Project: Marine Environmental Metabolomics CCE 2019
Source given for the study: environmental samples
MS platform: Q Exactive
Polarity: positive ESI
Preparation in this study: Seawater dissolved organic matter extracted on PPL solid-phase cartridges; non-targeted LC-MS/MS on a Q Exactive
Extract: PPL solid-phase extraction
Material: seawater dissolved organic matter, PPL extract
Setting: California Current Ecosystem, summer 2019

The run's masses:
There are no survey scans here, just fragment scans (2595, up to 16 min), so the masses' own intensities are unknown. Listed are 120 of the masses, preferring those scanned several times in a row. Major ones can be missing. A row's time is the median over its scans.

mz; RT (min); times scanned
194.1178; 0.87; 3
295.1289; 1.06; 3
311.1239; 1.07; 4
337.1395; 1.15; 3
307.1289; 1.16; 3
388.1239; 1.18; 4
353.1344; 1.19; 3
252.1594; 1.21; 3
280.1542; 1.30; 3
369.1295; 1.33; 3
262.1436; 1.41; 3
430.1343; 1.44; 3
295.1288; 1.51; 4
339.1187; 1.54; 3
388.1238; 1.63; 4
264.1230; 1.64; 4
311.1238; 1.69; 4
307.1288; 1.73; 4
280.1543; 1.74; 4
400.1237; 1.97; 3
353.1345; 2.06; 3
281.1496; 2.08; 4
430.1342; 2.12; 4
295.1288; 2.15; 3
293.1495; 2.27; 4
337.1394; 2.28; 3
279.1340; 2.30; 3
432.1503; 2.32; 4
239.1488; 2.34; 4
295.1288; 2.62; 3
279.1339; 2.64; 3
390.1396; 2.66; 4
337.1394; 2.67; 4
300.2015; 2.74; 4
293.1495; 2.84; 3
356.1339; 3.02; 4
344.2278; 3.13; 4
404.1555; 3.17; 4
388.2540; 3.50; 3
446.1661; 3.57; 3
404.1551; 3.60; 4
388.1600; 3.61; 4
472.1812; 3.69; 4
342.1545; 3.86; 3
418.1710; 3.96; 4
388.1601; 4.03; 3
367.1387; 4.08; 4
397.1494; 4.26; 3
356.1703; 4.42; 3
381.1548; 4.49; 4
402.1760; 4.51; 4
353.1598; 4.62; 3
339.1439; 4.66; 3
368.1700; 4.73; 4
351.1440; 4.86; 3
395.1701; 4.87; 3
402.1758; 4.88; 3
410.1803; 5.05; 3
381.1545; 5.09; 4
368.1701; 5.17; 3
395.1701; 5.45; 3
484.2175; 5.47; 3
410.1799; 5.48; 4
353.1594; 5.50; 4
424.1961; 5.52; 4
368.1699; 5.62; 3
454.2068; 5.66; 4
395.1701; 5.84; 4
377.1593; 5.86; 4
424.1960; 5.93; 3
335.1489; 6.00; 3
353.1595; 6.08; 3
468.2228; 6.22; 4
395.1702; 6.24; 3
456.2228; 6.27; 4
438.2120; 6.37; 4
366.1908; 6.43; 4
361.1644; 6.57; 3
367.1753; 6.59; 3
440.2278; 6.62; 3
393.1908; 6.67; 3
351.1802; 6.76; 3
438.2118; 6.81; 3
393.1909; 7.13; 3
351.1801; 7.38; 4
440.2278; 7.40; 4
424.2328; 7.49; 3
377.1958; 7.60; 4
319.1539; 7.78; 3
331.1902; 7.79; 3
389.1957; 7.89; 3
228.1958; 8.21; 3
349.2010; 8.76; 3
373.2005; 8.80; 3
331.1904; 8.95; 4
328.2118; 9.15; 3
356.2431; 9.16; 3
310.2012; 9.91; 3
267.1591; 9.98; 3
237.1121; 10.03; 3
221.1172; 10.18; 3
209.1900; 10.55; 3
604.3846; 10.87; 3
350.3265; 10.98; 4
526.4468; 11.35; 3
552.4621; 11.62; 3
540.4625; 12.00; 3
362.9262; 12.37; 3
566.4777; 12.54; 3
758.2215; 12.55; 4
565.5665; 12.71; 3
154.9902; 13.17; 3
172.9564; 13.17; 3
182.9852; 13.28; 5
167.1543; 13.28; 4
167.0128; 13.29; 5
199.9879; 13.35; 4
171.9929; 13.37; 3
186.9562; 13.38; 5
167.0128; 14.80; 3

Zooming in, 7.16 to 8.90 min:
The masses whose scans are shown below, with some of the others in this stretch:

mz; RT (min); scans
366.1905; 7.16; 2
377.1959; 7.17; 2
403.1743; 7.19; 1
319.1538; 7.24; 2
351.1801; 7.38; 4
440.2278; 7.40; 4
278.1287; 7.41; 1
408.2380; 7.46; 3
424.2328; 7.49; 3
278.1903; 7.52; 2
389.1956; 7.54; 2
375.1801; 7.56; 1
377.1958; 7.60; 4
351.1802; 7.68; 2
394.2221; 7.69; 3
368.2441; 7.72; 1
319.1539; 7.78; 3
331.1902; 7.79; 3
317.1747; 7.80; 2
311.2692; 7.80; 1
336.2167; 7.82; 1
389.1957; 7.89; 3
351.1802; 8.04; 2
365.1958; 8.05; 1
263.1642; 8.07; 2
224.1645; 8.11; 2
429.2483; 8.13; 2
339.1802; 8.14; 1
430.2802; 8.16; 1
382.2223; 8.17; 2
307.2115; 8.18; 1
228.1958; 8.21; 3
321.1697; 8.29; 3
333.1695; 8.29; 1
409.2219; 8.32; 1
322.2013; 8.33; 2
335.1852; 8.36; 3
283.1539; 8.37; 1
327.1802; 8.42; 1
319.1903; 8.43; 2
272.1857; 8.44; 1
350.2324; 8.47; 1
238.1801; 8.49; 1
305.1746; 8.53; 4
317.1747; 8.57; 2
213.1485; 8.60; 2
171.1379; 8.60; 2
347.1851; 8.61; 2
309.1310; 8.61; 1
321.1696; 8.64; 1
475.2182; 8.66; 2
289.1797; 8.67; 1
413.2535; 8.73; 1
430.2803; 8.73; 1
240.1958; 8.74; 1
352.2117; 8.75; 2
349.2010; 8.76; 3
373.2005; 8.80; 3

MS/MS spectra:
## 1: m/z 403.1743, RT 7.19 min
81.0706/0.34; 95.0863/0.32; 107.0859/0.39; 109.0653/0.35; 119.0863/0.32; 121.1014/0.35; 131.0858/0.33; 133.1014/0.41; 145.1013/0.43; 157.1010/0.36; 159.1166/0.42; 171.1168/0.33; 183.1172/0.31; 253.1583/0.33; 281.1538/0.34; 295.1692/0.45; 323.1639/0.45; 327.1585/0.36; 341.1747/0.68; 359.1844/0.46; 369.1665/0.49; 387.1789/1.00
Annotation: Likely metal adduct ion. (p = 0.54)

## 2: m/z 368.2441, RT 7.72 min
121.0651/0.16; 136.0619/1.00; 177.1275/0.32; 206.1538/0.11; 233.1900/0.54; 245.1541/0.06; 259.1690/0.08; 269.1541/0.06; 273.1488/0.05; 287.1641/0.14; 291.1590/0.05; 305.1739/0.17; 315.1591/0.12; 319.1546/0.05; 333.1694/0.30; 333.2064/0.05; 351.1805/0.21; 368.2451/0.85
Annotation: Candidate ion formulas, none certain: C21H30N5O+ 0.28. By mass alone: 136.0619 C5H6N5+, 121.0651 C8H9O+. Possible markers: 136.0619 (protonated adenine).

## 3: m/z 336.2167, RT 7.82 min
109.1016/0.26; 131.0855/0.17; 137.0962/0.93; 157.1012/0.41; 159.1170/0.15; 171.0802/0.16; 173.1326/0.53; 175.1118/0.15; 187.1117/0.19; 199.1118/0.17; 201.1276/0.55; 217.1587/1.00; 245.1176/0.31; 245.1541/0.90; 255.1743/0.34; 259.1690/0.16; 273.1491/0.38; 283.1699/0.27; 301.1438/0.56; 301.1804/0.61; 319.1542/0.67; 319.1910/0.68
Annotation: Ion formula C19H30NO4+; adduct and structure open. (p = 1.00).
Fragment ions: 319.1910: C19H27O4+ (loss of NH3) | 301.1804: C19H25O3+ (loss of H2O + NH3) | 283.1699: C19H23O2+ (loss of 2 H2O + NH3) | 273.1491: C17H21O3+ | 259.1690: C17H23O2+ (loss of C2H7NO2) | 255.1743: C18H23O+ | 245.1541: C16H21O2+ (loss of C3H9NO2) | 217.1587: C15H21O+ (loss of C4H9NO3) | 201.1276: C14H17O+ (loss of C5H13NO3) | 187.1117: C13H15O+ (loss of C6H15NO3) | 175.1118: C12H15O+ (loss of C7H15NO3) | 173.1326: C13H17+ (loss of C6H13NO4) | 171.0802: C12H11O+ | 159.1170: C12H15+ (loss of C7H15NO4) | 157.1012: C12H13+ (loss of C7H17NO4) | 137.0962: C9H13O+ (loss of C10H17NO3) | 131.0855: C10H11+ | 109.1016: C8H13+

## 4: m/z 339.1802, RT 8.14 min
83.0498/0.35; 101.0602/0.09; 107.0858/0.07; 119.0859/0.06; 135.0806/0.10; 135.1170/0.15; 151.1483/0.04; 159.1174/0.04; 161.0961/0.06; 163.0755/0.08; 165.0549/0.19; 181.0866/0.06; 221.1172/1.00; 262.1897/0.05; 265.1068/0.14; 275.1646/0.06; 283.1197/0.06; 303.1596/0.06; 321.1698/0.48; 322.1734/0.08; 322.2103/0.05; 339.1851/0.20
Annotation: C18H27O6+; most likely C18H26O6 as [M+H]+. No structure assigned. (p = 0.94).
Fragment ions: 339.1851: precursor | 321.1698: C18H25O5+ (loss of H2O) | 303.1596: C18H23O4+ (loss of 2 H2O) | 275.1646: C17H23O3+ (loss of CH2O2 + H2O) | 221.1172: C13H17O3+ (loss of C5H10O3) | 181.0866: C10H13O3+ (loss of C8H14O3) | 165.0549: C9H9O3+ (loss of C9H18O3) | 163.0755: C10H11O2+ (loss of C8H16O4) | 161.0961: C11H13O+ (loss of C7H14O5) | 159.1174: C12H15+ (loss of C6H12O6) | 151.1483: C11H19+ (loss of C7H8O6) | 135.1170: C10H15+ | 135.0806: C9H11O+ | 119.0859: C9H11+ | 107.0858: C8H11+ | 101.0602: C5H9O2+ | 83.0498: C5H7O+

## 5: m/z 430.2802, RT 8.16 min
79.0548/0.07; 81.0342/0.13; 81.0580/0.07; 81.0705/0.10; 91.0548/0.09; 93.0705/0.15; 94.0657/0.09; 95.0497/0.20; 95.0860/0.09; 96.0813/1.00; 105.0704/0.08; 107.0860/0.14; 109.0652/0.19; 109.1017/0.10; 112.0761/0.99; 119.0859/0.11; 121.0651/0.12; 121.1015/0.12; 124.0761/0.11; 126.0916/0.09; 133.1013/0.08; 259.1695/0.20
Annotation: Tentative composition C22H40NO7+. The call may need more than this one scan. (p = 0.67).
Fragment ions: 121.1015: C9H13+ | 121.0651: C8H9O+ | 119.0859: C9H11+ | 109.1017: C8H13+ | 109.0652: C7H9O+ | 107.0860: C8H11+ | 105.0704: C8H9+ | 95.0860: C7H11+ | 95.0497: C6H7O+ | 93.0705: C7H9+ | 91.0548: C7H7+ | 81.0705: C6H9+ | 81.0342: C5H5O+ | 79.0548: C6H7+

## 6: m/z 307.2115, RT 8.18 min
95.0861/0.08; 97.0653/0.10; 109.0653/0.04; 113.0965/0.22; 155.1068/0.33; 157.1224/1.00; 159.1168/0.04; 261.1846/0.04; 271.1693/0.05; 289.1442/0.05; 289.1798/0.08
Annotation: C15H31O6+; most likely C15H30O6 as [M+H]+. No structure assigned. (p = 0.99). Class: Fatty Acyls.
Fragment ions: 159.1168: C12H15+ | 157.1224: C9H17O2+ (loss of C6H14O4) | 155.1068: C9H15O2+ | 113.0965: C7H13O+ (loss of C8H18O5) | 109.0653: C7H9O+ | 97.0653: C6H9O+ | 95.0861: C7H11+
Chance of each structure for C15H30O6 [M+H]+: 2-[2-[2-(2-hydroxyethoxy)ethoxy]ethoxy]ethyl heptanoate, CCCCCCC(=O)OCCOCCOCCOCCO (0.44) | something else (0.56)

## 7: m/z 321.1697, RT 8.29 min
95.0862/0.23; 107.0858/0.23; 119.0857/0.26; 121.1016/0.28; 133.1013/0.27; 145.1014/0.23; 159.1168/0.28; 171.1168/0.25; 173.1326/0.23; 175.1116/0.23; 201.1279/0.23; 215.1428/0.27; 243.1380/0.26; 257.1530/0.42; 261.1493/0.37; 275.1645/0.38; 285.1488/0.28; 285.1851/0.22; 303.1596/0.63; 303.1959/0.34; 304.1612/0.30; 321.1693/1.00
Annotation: C18H25O5+; most likely C18H24O5 as [M+H]+. No structure assigned. (p = 0.89).
Fragment ions: 321.1693: precursor | 303.1596: C18H23O4+ (loss of H2O) | 285.1488: C18H21O3+ (loss of 2 H2O) | 275.1645: C17H23O3+ (loss of CH2O2) | 261.1493: C16H21O3+ (loss of C2H4O2) | 243.1380: C16H19O2+ (loss of C2H6O3) | 215.1428: C15H19O+ (loss of C3H6O4) | 201.1279: C14H17O+ (loss of C4H8O4) | 175.1116: C12H15O+ (loss of C6H10O4) | 173.1326: C13H17+ (loss of C5H8O5) | 171.1168: C13H15+ (loss of C5H10O5) | 159.1168: C12H15+ (loss of C6H10O5) | 121.1016: C9H13+ | 119.0857: C9H11+ | 107.0858: C8H11+ | 95.0862: C7H11+

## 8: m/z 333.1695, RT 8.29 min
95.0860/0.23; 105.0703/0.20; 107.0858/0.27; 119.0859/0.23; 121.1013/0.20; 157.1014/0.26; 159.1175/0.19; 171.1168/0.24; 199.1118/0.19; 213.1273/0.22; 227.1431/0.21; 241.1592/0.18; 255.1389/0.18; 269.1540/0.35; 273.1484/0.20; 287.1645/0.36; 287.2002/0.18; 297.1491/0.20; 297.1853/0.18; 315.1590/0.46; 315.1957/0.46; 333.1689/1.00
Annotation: Ion formula C19H25O5+; adduct and structure open. (p = 1.00).
Fragment ions: 333.1689: precursor | 315.1590: C19H23O4+ (loss of H2O) | 297.1491: C19H21O3+ (loss of 2 H2O) | 287.1645: C18H23O3+ (loss of CH2O2) | 273.1484: C17H21O3+ (loss of C2H4O2) | 269.1540: C18H21O2+ (loss of CH2O2 + H2O) | 255.1389: C17H19O2+ (loss of C2H6O3) | 241.1592: C17H21O+ (loss of C2H4O4) | 227.1431: C16H19O+ (loss of C3H6O4) | 213.1273: C15H17O+ (loss of C4H8O4) | 199.1118: C14H15O+ (loss of C5H10O4) | 171.1168: C13H15+ (loss of C6H10O5) | 159.1175: C12H15+ (loss of C7H10O5) | 157.1014: C12H13+ (loss of C7H12O5) | 121.1013: C9H13+ | 119.0859: C9H11+ | 107.0858: C8H11+ | 105.0703: C8H9+ | 95.0860: C7H11+

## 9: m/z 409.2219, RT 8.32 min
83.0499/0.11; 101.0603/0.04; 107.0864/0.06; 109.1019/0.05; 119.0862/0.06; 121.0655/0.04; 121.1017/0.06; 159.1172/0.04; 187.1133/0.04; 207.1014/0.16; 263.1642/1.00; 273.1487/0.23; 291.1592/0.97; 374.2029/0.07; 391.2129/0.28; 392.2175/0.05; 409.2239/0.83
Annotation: C22H33O7+; most likely C22H32O7 as [M+H]+. No structure assigned. (p = 0.85).
Fragment ions: 409.2239: precursor | 391.2129: C22H31O6+ (loss of H2O) | 291.1592: C17H23O4+ (loss of C5H10O3) | 273.1487: C17H21O3+ (loss of C5H12O4) | 263.1642: C16H23O3+ (loss of C6H10O4) | 207.1014: C12H15O3+ | 187.1133: C13H15O+ | 159.1172: C12H15+ | 121.1017: C9H13+ | 121.0655: C8H9O+ | 119.0862: C9H11+ | 109.1019: C8H13+ | 107.0864: C8H11+ | 101.0603: C5H9O2+ | 83.0499: C5H7O+

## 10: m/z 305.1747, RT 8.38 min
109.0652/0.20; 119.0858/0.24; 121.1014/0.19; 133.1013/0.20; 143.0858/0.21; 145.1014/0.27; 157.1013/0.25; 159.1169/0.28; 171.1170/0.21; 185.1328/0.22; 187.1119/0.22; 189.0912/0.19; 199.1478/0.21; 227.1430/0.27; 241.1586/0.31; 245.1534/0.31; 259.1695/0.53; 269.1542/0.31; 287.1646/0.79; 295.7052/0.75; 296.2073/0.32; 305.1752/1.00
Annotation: Tentative composition C18H25O4+. (p = 0.65).
Fragment ions: 305.1752: precursor | 287.1646: C18H23O3+ (loss of H2O) | 269.1542: C18H21O2+ (loss of 2 H2O) | 259.1695: C17H23O2+ (loss of CH2O2) | 245.1534: C16H21O2+ (loss of C2H4O2) | 241.1586: C17H21O+ (loss of CH2O2 + H2O) | 227.1430: C16H19O+ (loss of C2H6O3) | 199.1478: C15H19+ (loss of C3H6O4) | 189.0912: C12H13O2+ (loss of C6H12O2) | 187.1119: C13H15O+ (loss of C5H10O3) | 185.1328: C14H17+ (loss of C4H8O4) | 171.1170: C13H15+ (loss of C5H10O4) | 159.1169: C12H15+ (loss of C6H10O4) | 157.1013: C12H13+ (loss of C6H12O4) | 143.0858: C11H11+ (loss of C7H14O4) | 121.1014: C9H13+ (loss of C9H12O4) | 119.0858: C9H11+ (loss of C9H14O4) | 109.0652: C7H9O+ (loss of C11H16O3)

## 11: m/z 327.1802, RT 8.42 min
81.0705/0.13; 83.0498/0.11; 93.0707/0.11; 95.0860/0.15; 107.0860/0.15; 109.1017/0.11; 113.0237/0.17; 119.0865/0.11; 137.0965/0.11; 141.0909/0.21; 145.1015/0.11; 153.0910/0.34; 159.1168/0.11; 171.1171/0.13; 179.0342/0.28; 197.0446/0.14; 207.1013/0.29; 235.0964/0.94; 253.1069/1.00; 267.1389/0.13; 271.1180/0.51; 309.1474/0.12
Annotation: C17H27O6+; most likely C17H26O6 as [M+H]+. No structure assigned. (p = 0.93).
Fragment ions: 271.1180: C13H19O6+ (loss of C4H8) | 253.1069: C13H17O5+ (loss of C4H10O) | 207.1013: C12H15O3+ (loss of C5H12O3) | 197.0446: C9H9O5+ (loss of C8H18O) | 179.0342: C9H7O4+ | 171.1171: C13H15+ | 159.1168: C12H15+ (loss of C5H12O6) | 153.0910: C9H13O2+ (loss of C8H14O4) | 141.0909: C8H13O2+ (loss of C9H14O4) | 137.0965: C9H13O+ (loss of C8H14O5) | 119.0865: C9H11+ | 113.0237: C5H5O3+ | 109.1017: C8H13+ | 107.0860: C8H11+ | 95.0860: C7H11+ | 93.0707: C7H9+ | 83.0498: C5H7O+ | 81.0705: C6H9+

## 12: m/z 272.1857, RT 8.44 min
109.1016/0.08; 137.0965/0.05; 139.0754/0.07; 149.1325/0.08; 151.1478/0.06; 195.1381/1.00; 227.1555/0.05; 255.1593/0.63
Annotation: Ion formula C14H26NO4+; adduct and structure open. (p = 1.00).
Fragment ions: 255.1593: C14H23O4+ (loss of NH3) | 195.1381: C12H19O2+ (loss of C2H7NO2) | 151.1478: C11H19+ (loss of C3H7NO4) | 149.1325: C11H17+ (loss of C3H9NO4) | 139.0754: C8H11O2+ (loss of C6H15NO2) | 137.0965: C9H13O+ (loss of C5H13NO3) | 109.1016: C8H13+ (loss of C6H13NO4)

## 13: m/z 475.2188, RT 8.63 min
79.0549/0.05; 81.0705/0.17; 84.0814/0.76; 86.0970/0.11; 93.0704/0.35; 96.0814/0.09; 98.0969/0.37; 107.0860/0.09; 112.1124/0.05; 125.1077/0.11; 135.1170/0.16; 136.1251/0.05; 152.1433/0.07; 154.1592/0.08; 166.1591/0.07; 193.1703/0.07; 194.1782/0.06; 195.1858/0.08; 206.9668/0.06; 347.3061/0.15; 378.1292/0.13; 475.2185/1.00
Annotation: Candidate ion formulas, none certain: C23H31N4O7+ 0.14. By mass alone: 166.1591 C11H20N+, 154.1592 C10H20N+, 152.1433 C10H18N+, 135.1170 C10H15+, 125.1077 C7H13N2+, 112.1124 C7H14N+, 107.0860 C8H11+, 98.0969 C6H12N+, 96.0814 C6H10N+, 93.0704 C7H9+, 86.0970 C5H12N+, 84.0814 C5H10N+, 81.0705 C6H9+, 79.0549 C6H7+. Possible markers: 86.0970 (leucine or isoleucine immonium), 84.0814 (lysine or pipecolate immonium).

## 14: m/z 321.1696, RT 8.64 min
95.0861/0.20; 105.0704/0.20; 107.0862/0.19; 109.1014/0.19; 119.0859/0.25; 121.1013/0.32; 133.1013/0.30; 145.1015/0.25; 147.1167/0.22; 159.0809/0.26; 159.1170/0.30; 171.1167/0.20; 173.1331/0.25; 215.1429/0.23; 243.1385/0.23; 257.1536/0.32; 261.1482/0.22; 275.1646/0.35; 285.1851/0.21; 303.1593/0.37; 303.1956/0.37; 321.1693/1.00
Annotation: C18H25O5+; most likely C18H24O5 as [M+H]+. No structure assigned. (p = 0.90).
Fragment ions: 321.1693: precursor | 303.1593: C18H23O4+ (loss of H2O) | 275.1646: C17H23O3+ (loss of CH2O2) | 257.1536: C17H21O2+ (loss of CH2O2 + H2O) | 243.1385: C16H19O2+ (loss of C2H6O3) | 215.1429: C15H19O+ (loss of C3H6O4) | 173.1331: C13H17+ (loss of C5H8O5) | 171.1167: C13H15+ (loss of C5H10O5) | 159.1170: C12H15+ (loss of C6H10O5) | 159.0809: C11H11O+ (loss of C7H14O4) | 147.1167: C11H15+ (loss of C7H10O5) | 121.1013: C9H13+ | 119.0859: C9H11+ | 109.1014: C8H13+ | 107.0862: C8H11+ | 105.0704: C8H9+ | 95.0861: C7H11+

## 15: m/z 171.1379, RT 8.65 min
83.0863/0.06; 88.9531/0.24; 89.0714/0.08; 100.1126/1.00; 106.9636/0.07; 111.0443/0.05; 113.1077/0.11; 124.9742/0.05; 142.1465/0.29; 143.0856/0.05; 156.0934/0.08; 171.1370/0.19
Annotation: C10H19O2+; most likely C10H18O2 as [M+H]+. No structure assigned. Some main peaks are unassigned, so the spectrum may be mixed.

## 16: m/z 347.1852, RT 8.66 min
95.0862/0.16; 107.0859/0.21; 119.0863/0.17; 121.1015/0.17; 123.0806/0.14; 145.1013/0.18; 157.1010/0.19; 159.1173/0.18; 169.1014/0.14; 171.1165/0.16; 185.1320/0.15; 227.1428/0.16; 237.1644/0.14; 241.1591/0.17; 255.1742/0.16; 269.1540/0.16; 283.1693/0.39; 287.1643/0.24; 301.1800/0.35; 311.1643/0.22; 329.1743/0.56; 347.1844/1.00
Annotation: Ion formula C20H27O5+; adduct and structure open. (p = 1.00).
Fragment ions: 347.1844: precursor | 311.1643: C20H23O3+ (loss of 2 H2O) | 301.1800: C19H25O3+ (loss of CH2O2) | 287.1643: C18H23O3+ (loss of C2H4O2) | 283.1693: C19H23O2+ (loss of CH2O2 + H2O) | 269.1540: C18H21O2+ (loss of C2H6O3) | 255.1742: C18H23O+ (loss of C2H4O4) | 241.1591: C17H21O+ (loss of C3H6O4) | 237.1644: C18H21+ (loss of C2H6O5) | 227.1428: C16H19O+ (loss of C4H8O4) | 185.1320: C14H17+ (loss of C6H10O5) | 171.1165: C13H15+ (loss of C7H12O5) | 169.1014: C13H13+ (loss of C7H14O5) | 159.1173: C12H15+ (loss of C8H12O5) | 157.1010: C12H13+ (loss of C8H14O5) | 123.0806: C8H11O+ | 121.1015: C9H13+ | 119.0863: C9H11+ | 107.0859: C8H11+ | 95.0862: C7H11+

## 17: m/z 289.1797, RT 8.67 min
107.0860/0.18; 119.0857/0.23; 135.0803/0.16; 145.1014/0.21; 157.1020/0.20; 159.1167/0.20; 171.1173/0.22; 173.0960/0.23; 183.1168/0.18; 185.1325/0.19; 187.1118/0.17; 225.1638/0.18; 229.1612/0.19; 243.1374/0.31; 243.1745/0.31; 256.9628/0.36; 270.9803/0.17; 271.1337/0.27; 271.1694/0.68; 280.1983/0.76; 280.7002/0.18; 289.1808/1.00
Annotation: Ion formula C18H25O3+; adduct and structure open. (p = 0.99).
Fragment ions: 289.1808: precursor | 271.1694: C18H23O2+ (loss of H2O) | 243.1745: C17H23O+ (loss of CH2O2) | 225.1638: C17H21+ (loss of CH2O2 + H2O) | 187.1118: C13H15O+ (loss of C5H10O2) | 185.1325: C14H17+ (loss of C4H8O3) | 183.1168: C14H15+ (loss of C4H10O3) | 173.0960: C12H13O+ (loss of C6H12O2) | 171.1173: C13H15+ (loss of C5H10O3) | 159.1167: C12H15+ (loss of C6H10O3) | 157.1020: C12H13+ (loss of C6H12O3) | 135.0803: C9H11O+ (loss of C9H14O2) | 119.0857: C9H11+ (loss of C9H14O3) | 107.0860: C8H11+ (loss of C10H14O3)

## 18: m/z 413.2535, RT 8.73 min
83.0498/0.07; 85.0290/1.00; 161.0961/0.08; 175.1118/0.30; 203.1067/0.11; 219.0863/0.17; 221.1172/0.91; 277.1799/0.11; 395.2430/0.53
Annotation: Tentative composition C22H37O7+. (p = 0.80).
Fragment ions: 395.2430: C22H35O6+ (loss of H2O) | 277.1799: C17H25O3+ (loss of C5H12O4) | 221.1172: C13H17O3+ (loss of C9H20O4) | 219.0863: C9H15O6+ (loss of C13H22O) | 203.1067: C13H15O2+ | 175.1118: C12H15O+ | 161.0961: C11H13O+ | 85.0290: C4H5O2+ | 83.0498: C5H7O+

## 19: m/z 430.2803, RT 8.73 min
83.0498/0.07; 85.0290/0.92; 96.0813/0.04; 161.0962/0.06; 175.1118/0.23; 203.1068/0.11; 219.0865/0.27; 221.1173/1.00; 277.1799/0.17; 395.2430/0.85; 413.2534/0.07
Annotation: Ion formula C22H40NO7+; adduct and structure open. (p = 0.91).
Fragment ions: 413.2534: C22H37O7+ (loss of NH3) | 395.2430: C22H35O6+ (loss of H2O + NH3) | 221.1173: C13H17O3+ | 219.0865: C9H15O6+ | 203.1068: C13H15O2+ | 175.1118: C12H15O+ | 161.0962: C11H13O+ | 85.0290: C4H5O2+ | 83.0498: C5H7O+

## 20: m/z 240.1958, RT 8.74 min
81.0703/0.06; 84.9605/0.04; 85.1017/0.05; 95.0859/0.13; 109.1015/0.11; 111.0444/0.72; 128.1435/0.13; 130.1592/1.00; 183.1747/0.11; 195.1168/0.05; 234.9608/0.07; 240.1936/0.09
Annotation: C14H26NO2+; most likely C14H25NO2 as [M+H]+. No structure assigned. (p = 0.88).
Fragment ions: 183.1747: C12H23O+ (loss of C2H3NO) | 130.1592: C8H20N+ (loss of C6H6O2) | 128.1435: C8H18N+ (loss of C6H8O2) | 111.0444: C6H7O2+ (loss of C8H19N) | 109.1015: C8H13+ (loss of C6H13NO2) | 95.0859: C7H11+ (loss of C7H15NO2) | 85.1017: C6H13+ (loss of C8H13NO2) | 81.0703: C6H9+ (loss of C8H17NO2)
Chance of each structure for C14H25NO2 [M+H]+: [5-[(octylamino)methyl]furan-2-yl]methanol, CCCCCCCCNCc1ccc(CO)o1 (0.45) | [5-[(dibutylamino)methyl]furan-2-yl]methanol, CCCCN(CCCC)Cc1ccc(CO)o1 (0.24) | [5-[[bis(2-methylpropyl)amino]methyl]furan-2-yl]methanol, CC(C)CN(Cc1ccc(CO)o1)CC(C)C (0.04) | something else (0.27)

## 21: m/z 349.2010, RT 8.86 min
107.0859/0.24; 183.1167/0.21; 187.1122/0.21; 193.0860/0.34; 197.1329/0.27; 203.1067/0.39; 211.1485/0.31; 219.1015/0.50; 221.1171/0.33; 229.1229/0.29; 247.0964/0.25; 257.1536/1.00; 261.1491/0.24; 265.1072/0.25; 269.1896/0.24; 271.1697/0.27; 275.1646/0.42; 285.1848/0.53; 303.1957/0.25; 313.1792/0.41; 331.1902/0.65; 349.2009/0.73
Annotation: C20H29O5+; most likely C20H28O5 as [M+H]+. No structure assigned. (p = 0.89).
Fragment ions: 349.2009: precursor | 303.1957: C19H27O3+ (loss of CH2O2) | 285.1848: C19H25O2+ (loss of CH2O2 + H2O) | 275.1646: C17H23O3+ (loss of C3H6O2) | 271.1697: C18H23O2+ (loss of C2H6O3) | 265.1072: C14H17O5+ (loss of C6H12) | 261.1491: C16H21O3+ (loss of C4H8O2) | 257.1536: C17H21O2+ (loss of C3H8O3) | 247.0964: C14H15O4+ (loss of C6H14O) | 229.1229: C15H17O2+ (loss of C5H12O3) | 221.1171: C13H17O3+ (loss of C7H12O2) | 219.1015: C13H15O3+ (loss of C7H14O2) | 211.1485: C16H19+ (loss of C4H10O5) | 203.1067: C13H15O2+ (loss of C7H14O3) | 197.1329: C15H17+ (loss of C5H12O5) | 193.0860: C11H13O3+ (loss of C9H16O2) | 187.1122: C13H15O+ (loss of C7H14O4) | 183.1167: C14H15+ (loss of C6H14O5) | 107.0859: C8H11+

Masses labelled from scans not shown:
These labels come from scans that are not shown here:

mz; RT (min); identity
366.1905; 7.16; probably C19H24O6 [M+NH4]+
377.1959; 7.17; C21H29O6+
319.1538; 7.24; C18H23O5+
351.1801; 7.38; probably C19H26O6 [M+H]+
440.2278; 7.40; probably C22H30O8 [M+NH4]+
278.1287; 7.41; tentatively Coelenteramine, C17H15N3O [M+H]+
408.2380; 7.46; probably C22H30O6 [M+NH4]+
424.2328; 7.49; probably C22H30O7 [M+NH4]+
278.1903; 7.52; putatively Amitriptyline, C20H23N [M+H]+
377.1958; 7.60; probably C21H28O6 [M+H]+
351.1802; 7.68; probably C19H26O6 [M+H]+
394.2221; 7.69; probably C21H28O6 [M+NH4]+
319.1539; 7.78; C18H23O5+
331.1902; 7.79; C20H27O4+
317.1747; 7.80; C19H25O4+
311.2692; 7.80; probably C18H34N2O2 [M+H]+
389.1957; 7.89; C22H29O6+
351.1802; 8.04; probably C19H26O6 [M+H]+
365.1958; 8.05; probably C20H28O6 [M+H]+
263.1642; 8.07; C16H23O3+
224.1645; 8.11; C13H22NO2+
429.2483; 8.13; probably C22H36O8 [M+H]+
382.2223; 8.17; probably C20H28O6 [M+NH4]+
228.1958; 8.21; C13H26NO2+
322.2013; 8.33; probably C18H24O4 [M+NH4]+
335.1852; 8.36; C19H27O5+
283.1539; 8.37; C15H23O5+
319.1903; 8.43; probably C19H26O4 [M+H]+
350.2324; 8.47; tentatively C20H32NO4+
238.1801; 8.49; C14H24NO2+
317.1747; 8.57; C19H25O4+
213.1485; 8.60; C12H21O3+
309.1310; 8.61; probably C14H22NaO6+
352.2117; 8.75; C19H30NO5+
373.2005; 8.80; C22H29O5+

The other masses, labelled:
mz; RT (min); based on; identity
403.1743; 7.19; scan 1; probably a metal adduct ion
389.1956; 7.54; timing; probably [M+H-H2O]+ of the molecule that gives 424.2328 (C22H30O7)
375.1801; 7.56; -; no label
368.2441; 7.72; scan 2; no label
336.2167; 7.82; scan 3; C19H30NO4+
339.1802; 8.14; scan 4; probably C18H26O6 [M+H]+
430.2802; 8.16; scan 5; tentatively C22H40NO7+
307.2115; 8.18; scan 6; probably C15H30O6 [M+H]+
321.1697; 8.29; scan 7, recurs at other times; probably C18H24O5 [M+H]+ (perhaps background, or a peak's tail)
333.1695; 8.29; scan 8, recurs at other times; C19H25O5+ (perhaps background, or a peak's tail)
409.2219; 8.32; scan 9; probably C22H32O7 [M+H]+
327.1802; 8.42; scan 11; probably C17H26O6 [M+H]+
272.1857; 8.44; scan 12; C14H26NO4+
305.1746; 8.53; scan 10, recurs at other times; tentatively C18H25O4+ (perhaps background, or a peak's tail)
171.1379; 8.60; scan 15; probably C10H18O2 [M+H]+ (the spectrum may be mixed)
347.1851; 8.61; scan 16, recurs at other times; C20H27O5+ (perhaps background, or a peak's tail)
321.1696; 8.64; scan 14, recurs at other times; probably C18H24O5 [M+H]+ (perhaps background, or a peak's tail)
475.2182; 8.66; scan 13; no label
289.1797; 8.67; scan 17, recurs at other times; C18H25O3+ (perhaps background, or a peak's tail)
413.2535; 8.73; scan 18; tentatively C22H37O7+
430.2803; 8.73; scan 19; C22H40NO7+
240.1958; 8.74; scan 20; probably C14H25NO2 [M+H]+
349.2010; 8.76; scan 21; probably C20H28O5 [M+H]+

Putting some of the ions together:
- At 7.49 min, 2 masses probably come from one molecule, C22H30O7: 424.2328 [M+NH4]+ and 389.1956 [M+H-H2O]+.